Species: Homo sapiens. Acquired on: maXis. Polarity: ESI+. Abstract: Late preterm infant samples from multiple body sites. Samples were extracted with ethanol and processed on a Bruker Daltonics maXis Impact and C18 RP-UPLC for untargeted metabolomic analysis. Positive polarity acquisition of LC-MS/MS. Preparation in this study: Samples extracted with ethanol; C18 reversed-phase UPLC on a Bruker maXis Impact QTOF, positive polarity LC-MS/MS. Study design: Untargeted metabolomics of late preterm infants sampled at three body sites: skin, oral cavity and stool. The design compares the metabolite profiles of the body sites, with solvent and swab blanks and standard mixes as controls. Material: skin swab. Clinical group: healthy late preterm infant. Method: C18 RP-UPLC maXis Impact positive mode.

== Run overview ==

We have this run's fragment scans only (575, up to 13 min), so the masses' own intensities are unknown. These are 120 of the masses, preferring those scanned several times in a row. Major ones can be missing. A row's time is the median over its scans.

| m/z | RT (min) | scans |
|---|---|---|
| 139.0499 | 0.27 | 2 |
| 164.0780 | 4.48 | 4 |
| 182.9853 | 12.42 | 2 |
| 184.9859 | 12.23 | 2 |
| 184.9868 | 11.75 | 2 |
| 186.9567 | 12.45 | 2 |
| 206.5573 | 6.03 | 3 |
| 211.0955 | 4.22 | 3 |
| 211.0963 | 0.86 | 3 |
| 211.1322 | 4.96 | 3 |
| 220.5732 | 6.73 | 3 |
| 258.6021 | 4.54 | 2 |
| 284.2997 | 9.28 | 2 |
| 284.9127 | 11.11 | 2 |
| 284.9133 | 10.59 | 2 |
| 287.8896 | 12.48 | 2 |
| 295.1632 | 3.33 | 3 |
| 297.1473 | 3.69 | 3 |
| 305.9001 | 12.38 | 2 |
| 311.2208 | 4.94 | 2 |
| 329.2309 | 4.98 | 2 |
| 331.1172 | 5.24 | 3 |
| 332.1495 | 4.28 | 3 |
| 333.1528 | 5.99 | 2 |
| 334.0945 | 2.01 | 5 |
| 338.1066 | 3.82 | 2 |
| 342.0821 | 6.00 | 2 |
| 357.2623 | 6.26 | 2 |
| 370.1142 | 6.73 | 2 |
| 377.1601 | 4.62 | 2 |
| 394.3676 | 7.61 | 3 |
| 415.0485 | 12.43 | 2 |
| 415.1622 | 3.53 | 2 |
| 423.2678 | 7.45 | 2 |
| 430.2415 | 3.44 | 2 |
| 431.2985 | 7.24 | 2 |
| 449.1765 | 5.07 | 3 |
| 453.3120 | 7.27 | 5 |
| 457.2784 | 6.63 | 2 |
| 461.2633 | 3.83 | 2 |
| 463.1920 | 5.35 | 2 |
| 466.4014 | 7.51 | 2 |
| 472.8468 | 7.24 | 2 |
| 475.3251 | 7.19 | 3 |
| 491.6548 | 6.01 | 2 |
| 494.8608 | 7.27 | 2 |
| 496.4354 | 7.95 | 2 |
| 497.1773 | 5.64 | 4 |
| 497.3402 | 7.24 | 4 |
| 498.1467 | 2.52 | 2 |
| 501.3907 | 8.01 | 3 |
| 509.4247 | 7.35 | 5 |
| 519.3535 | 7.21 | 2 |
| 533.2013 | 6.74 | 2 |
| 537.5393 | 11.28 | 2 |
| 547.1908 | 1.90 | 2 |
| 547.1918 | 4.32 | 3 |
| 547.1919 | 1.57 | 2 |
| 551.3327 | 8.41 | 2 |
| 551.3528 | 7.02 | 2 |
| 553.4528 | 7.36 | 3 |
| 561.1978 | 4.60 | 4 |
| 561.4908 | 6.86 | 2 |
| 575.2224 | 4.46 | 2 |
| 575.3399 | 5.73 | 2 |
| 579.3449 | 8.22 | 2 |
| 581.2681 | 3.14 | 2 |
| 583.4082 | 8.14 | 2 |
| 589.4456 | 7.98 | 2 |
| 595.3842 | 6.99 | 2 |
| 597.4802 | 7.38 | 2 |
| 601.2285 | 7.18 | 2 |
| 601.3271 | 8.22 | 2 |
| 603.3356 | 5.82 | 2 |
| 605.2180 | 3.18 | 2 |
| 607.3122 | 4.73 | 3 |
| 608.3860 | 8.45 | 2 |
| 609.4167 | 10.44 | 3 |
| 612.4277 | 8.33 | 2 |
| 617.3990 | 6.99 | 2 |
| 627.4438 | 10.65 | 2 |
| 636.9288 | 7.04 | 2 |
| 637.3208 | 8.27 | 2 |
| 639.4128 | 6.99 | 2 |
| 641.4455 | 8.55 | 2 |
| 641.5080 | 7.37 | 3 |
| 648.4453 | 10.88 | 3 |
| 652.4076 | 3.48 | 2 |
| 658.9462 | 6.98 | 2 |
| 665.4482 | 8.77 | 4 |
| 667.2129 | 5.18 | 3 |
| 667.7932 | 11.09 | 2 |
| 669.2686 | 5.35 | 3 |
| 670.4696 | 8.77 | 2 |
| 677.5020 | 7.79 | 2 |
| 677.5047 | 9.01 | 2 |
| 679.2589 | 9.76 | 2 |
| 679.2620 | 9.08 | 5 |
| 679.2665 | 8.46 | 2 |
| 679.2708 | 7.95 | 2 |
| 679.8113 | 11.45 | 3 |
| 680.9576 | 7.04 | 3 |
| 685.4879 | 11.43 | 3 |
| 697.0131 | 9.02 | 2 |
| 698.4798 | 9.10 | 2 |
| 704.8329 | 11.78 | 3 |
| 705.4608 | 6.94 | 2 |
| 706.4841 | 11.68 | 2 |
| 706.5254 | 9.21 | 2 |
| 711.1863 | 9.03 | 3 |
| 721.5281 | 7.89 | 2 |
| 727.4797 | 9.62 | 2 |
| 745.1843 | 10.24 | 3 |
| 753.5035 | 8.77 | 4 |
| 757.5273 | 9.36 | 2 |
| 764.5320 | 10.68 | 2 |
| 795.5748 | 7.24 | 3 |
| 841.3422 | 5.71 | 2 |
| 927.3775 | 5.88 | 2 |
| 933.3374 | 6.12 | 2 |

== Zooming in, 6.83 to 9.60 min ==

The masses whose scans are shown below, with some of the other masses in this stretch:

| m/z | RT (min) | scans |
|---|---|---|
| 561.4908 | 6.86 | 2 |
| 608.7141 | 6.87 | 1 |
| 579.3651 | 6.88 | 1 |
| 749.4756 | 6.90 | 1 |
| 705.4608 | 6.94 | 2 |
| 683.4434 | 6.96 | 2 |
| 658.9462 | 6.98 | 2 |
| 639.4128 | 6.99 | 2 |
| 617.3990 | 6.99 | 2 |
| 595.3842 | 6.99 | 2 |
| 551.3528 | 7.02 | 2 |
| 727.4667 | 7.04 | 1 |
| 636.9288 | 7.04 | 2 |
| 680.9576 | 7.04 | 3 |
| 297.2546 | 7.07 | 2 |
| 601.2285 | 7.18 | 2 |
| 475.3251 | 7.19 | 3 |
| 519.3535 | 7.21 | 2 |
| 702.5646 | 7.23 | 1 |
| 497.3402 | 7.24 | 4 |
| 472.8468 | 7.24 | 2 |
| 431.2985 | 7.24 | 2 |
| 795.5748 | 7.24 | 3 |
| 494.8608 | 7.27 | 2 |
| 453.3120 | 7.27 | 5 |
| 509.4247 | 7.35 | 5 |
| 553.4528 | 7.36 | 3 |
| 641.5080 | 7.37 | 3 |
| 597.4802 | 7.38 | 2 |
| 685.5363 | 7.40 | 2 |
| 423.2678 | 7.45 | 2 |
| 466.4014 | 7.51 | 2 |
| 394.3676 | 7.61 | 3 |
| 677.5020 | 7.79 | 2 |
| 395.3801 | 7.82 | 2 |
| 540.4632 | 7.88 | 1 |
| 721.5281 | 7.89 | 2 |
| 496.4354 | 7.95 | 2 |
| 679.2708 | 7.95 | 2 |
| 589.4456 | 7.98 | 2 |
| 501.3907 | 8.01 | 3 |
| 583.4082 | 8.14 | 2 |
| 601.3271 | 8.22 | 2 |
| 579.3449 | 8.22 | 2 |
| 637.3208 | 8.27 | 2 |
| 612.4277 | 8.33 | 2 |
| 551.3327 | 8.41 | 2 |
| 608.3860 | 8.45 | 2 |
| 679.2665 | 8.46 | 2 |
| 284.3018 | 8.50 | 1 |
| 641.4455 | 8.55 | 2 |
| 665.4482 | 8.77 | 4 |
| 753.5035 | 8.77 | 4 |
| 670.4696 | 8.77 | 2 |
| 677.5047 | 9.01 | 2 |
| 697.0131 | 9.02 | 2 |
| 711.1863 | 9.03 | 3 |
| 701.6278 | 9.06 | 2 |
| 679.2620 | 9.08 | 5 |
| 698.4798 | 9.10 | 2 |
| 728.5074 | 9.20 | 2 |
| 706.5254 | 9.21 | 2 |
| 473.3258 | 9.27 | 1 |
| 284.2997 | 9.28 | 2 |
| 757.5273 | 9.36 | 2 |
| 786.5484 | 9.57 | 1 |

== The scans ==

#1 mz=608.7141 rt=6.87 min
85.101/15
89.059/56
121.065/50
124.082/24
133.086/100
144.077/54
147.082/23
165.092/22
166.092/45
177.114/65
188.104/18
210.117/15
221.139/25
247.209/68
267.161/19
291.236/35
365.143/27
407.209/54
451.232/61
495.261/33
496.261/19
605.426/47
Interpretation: Small ions: 89.059 C4H9O2+, 85.101 C6H13+. Commonly read as 89.059 (polyethylene glycol unit), though other structures fit.

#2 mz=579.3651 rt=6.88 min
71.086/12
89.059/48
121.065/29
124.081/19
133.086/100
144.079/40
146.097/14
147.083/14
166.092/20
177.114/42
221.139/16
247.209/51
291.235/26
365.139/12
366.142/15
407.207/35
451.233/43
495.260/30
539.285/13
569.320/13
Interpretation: Small ions: 89.059 C4H9O2+, 71.086 C5H11+. Commonly read as 89.059 (polyethylene glycol unit), though other structures fit.

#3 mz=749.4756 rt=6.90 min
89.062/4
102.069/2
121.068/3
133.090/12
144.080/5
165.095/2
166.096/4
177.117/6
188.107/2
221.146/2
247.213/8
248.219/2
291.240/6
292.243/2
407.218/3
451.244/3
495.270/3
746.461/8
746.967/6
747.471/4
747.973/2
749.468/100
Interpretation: Small ions: 89.062 C4H9O2+. Commonly read as 89.062 (polyethylene glycol unit), though other structures fit.

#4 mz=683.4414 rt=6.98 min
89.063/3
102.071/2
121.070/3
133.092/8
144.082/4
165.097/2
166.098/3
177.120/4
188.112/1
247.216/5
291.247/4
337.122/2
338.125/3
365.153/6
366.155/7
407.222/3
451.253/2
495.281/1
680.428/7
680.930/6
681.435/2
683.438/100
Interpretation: Best ion formula, uncertain: C35H64NaO11+. A better scan would help confirm this.

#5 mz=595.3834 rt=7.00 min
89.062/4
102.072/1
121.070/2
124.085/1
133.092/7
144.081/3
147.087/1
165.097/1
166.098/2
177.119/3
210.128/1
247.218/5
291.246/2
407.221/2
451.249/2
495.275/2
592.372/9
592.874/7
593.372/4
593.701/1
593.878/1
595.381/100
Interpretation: Best ion formula, uncertain: C31H56NaO9+. A better scan would help confirm this.

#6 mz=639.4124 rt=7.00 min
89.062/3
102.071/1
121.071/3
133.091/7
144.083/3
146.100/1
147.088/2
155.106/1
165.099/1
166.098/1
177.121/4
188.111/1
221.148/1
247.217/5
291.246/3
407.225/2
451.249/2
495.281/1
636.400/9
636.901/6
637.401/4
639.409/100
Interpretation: Best ion formula, uncertain: C33H60NaO10+. A better scan would help confirm this.

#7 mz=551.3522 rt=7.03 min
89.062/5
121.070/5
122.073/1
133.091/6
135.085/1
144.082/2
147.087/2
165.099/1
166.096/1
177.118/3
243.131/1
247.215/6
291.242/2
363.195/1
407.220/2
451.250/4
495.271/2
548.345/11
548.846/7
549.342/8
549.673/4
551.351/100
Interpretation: Best ion formula, uncertain: C29H52NaO8+. This ion alone may not settle the call.

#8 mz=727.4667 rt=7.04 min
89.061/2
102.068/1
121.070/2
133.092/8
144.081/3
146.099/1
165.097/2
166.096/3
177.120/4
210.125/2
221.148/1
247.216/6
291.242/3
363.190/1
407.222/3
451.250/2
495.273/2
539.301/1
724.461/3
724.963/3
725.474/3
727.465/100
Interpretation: Small ions: 89.061 C4H9O2+. Commonly read as 89.061 (polyethylene glycol unit), though other structures fit.

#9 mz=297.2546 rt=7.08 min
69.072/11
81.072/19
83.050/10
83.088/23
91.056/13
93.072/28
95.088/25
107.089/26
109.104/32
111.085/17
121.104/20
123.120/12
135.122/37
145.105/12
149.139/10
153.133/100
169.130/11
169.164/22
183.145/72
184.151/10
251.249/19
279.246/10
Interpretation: Precursor loses H2O to 279.246, CH2O2 to 251.249. Small ions: 81.072 C6H9+, 69.072 C5H9+.

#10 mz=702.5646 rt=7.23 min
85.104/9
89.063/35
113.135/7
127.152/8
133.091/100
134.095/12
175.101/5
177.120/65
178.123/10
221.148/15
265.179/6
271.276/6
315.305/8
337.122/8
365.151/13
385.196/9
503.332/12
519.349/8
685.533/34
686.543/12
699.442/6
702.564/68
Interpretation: Precursor loses NH3 to 685.533.

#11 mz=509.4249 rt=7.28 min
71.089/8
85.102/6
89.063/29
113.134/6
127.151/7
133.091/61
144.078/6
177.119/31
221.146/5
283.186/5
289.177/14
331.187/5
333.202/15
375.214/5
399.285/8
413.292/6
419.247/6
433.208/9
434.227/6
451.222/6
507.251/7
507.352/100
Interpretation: Small ions: 113.134 C8H17+, 85.102 C6H13+.

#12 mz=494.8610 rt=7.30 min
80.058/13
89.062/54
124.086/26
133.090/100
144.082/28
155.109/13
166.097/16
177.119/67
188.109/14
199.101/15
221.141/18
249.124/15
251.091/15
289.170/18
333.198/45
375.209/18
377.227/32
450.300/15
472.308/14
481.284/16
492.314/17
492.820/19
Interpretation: Small ions: 155.109 C9H15O2+, 144.082 C10H10N+.

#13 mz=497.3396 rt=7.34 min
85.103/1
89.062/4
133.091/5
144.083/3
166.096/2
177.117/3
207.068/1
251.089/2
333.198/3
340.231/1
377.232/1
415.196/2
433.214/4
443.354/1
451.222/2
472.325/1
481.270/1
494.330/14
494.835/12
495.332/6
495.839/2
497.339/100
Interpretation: Small ions: 89.062 C4H9O2+, 85.103 C6H13+. Commonly read as 89.062 (polyethylene glycol unit), though other structures fit.

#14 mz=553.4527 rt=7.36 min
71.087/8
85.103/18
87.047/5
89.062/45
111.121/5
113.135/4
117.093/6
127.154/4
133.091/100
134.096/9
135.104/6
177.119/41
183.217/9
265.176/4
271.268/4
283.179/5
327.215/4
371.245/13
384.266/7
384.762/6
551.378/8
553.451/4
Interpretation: Small ions: 117.093 C6H13O2+, 85.103 C6H13+, 71.087 C5H11+.

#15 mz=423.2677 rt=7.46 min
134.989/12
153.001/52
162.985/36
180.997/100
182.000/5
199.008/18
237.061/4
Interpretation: Formula candidates: C23H39N2O3S+ 0.22.

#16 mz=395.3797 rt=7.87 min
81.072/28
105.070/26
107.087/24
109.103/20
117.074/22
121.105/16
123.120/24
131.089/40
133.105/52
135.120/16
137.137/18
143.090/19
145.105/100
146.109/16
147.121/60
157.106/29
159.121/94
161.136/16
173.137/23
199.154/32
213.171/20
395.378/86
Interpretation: Small ions: 109.103 C8H13+, 107.087 C8H11+, 81.072 C6H9+.

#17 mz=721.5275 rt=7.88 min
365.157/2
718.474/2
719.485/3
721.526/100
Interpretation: Best ion formula, uncertain: C40H74NaO9+. This ion alone may not settle the call.

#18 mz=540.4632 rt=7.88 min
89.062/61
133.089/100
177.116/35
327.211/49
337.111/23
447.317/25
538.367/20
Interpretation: Best ion formula, uncertain: C32H62NO5+. A better scan would help confirm this. Much of the strong signal is not assigned to this ion.

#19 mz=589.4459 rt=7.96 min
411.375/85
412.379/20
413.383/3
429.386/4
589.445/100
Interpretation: Formula candidates: C31H61N2O8+ 0.12.

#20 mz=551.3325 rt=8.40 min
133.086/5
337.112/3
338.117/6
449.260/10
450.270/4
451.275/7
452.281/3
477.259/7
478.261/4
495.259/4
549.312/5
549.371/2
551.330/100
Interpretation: Best ion formula, uncertain: C33H44FN2O4+. A better scan would help confirm this. Estimated probability 0.72.
Chance of each structure for C33H43FN2O4 [M+H]+: Cc1nc2c(cc(C3CCC(C)(C)CC3)n2C)c(-c2cc(F)c3c(c2C)CCCO3)c1C(OC(C)(C)C)C(=O)O 0.27 | something else 0.73
Peaks: m/z 338.117 C20H17FNO3+ | m/z 477.259 C29H34FN2O3+ loss of C4H10O | m/z 551.330 precursor

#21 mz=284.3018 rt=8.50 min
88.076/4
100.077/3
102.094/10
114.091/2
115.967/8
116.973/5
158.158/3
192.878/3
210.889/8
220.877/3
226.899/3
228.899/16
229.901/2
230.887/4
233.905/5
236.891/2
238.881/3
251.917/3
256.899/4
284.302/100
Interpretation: Likely inorganic or metal-containing ion. Estimated probability 0.80.

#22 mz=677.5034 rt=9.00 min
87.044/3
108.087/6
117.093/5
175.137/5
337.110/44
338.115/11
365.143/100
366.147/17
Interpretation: Best ion formula, uncertain: C37H70N2NaO7+. A better scan would help confirm this.

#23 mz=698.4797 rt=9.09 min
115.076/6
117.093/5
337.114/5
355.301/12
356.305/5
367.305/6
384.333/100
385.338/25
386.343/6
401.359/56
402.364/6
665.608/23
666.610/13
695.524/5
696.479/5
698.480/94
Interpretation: Best ion formula, uncertain: C38H69NO8P+. A better scan would help confirm this.

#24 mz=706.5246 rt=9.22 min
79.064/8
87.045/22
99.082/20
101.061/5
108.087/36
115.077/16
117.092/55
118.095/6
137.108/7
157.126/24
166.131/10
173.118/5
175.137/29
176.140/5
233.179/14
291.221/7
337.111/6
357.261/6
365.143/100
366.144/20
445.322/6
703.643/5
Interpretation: Small ions: 115.077 C6H11O2+, 87.045 C4H7O2+.

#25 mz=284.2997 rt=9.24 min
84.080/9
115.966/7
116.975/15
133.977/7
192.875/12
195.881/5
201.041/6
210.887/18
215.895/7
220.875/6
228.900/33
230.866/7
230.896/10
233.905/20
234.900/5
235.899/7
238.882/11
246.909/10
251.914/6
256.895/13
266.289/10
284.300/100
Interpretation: Likely inorganic or metal-containing ion. Estimated probability 0.80.

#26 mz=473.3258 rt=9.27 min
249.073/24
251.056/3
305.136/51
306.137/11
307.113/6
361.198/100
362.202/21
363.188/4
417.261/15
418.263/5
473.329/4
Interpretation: Precursor loses C4H8 to 417.261. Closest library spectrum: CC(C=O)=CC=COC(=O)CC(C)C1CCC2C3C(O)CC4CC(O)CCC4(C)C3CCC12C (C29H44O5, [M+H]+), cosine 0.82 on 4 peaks; too weak to name it.

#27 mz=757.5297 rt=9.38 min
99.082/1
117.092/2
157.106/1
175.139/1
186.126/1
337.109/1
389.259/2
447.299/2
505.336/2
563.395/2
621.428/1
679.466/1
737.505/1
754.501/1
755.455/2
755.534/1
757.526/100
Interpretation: Best ion formula, uncertain: C42H75N2NaO6P+. This ion alone may not settle the call. Estimated probability 0.85.
Peaks: m/z 99.082 C6H11O+ | m/z 117.092 C6H13O2+ | m/z 186.126 C11H17NNa+ | m/z 757.526 precursor

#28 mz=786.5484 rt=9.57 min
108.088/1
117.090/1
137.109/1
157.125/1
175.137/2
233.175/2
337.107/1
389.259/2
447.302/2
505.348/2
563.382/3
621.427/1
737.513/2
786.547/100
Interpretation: Tentatively the lipid PC O-36:6 (C44H78NO7P, [M+Na]+). This ion alone may not settle the call. Estimated probability 0.63.
Peaks: m/z 117.090 C6H13O2+ | m/z 233.175 C12H25O4+ | m/z 786.547 precursor

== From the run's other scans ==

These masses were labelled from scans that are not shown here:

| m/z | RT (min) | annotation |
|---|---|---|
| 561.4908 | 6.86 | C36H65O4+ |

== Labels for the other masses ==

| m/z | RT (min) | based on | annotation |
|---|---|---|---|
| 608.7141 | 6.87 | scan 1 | unlabelled |
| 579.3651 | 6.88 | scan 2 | unlabelled |
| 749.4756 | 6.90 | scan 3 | unlabelled |
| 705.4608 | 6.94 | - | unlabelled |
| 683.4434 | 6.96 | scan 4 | tentatively C35H64NaO11+, in a PEG-type series, so probably a contaminant |
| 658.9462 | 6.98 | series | probably an ethoxylated polymer, in a series 44.026 Da apart in neutral mass |
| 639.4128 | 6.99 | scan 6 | tentatively C33H60NaO10+, in a PEG-type series, so probably a contaminant |
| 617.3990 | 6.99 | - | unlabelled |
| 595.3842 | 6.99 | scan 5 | tentatively C31H56NaO9+, in a PEG-type series, so probably a contaminant |
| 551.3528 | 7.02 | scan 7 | tentatively C29H52NaO8+ |
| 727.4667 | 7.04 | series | probably an ethoxylated polymer, in a series 44.026 Da apart in neutral mass |
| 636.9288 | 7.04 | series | probably an ethoxylated polymer, in a series 44.026 Da apart in neutral mass |
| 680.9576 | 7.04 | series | probably an ethoxylated polymer, in a series 44.026 Da apart in neutral mass |
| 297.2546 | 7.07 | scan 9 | unlabelled |
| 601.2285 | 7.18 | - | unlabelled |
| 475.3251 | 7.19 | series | probably an ethoxylated polymer, in a series 44.026 Da apart in neutral mass |
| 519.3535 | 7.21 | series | probably an ethoxylated polymer, in a series 44.026 Da apart in neutral mass |
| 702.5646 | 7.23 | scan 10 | unlabelled |
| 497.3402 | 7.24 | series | probably an ethoxylated polymer, in a series 44.026 Da apart in neutral mass |
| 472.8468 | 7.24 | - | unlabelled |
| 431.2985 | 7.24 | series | probably an ethoxylated polymer, in a series 44.026 Da apart in neutral mass |
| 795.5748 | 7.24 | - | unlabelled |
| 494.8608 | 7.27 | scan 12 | unlabelled |
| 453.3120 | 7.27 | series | probably an ethoxylated polymer, in a series 44.026 Da apart in neutral mass |
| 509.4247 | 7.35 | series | probably an ethoxylated polymer, in a series 44.026 Da apart in neutral mass |
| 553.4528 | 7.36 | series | probably an ethoxylated polymer, in a series 44.026 Da apart in neutral mass |
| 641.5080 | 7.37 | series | probably an ethoxylated polymer, in a series 44.026 Da apart in neutral mass |
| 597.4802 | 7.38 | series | probably an ethoxylated polymer, in a series 44.026 Da apart in neutral mass |
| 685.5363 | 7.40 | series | probably an ethoxylated polymer, in a series 44.026 Da apart in neutral mass |
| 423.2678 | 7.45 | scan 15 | unlabelled |
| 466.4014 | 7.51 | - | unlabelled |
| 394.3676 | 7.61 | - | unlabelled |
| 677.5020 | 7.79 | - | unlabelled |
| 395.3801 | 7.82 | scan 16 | unlabelled |
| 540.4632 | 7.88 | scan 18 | tentatively C32H62NO5+ (the spectrum may be mixed) |
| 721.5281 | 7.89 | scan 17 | tentatively C40H74NaO9+ |
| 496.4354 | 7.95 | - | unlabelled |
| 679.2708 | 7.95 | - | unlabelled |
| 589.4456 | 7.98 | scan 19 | unlabelled |
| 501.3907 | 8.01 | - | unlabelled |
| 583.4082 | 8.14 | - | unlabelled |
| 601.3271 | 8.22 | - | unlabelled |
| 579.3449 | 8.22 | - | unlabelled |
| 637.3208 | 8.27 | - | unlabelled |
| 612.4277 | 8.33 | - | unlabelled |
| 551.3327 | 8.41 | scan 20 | tentatively C33H44FN2O4+ |
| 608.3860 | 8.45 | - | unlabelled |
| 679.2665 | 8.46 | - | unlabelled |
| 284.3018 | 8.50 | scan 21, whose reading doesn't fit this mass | unlabelled |
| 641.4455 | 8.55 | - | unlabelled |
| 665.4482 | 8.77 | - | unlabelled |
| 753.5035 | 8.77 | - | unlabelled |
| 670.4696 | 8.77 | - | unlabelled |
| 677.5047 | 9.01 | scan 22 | tentatively C37H70N2NaO7+ |
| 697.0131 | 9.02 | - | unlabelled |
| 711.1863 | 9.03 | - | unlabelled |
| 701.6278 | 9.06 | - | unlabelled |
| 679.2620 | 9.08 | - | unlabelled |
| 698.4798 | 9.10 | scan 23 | tentatively C38H69NO8P+ |
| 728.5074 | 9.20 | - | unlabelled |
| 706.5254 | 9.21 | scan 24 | unlabelled |
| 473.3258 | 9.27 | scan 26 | unlabelled |
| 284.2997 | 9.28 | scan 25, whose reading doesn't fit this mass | unlabelled |
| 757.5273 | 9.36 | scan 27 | tentatively C42H75N2NaO6P+ |
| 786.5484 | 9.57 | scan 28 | tentatively PC O-36:6, C44H78NO7P [M+Na]+ |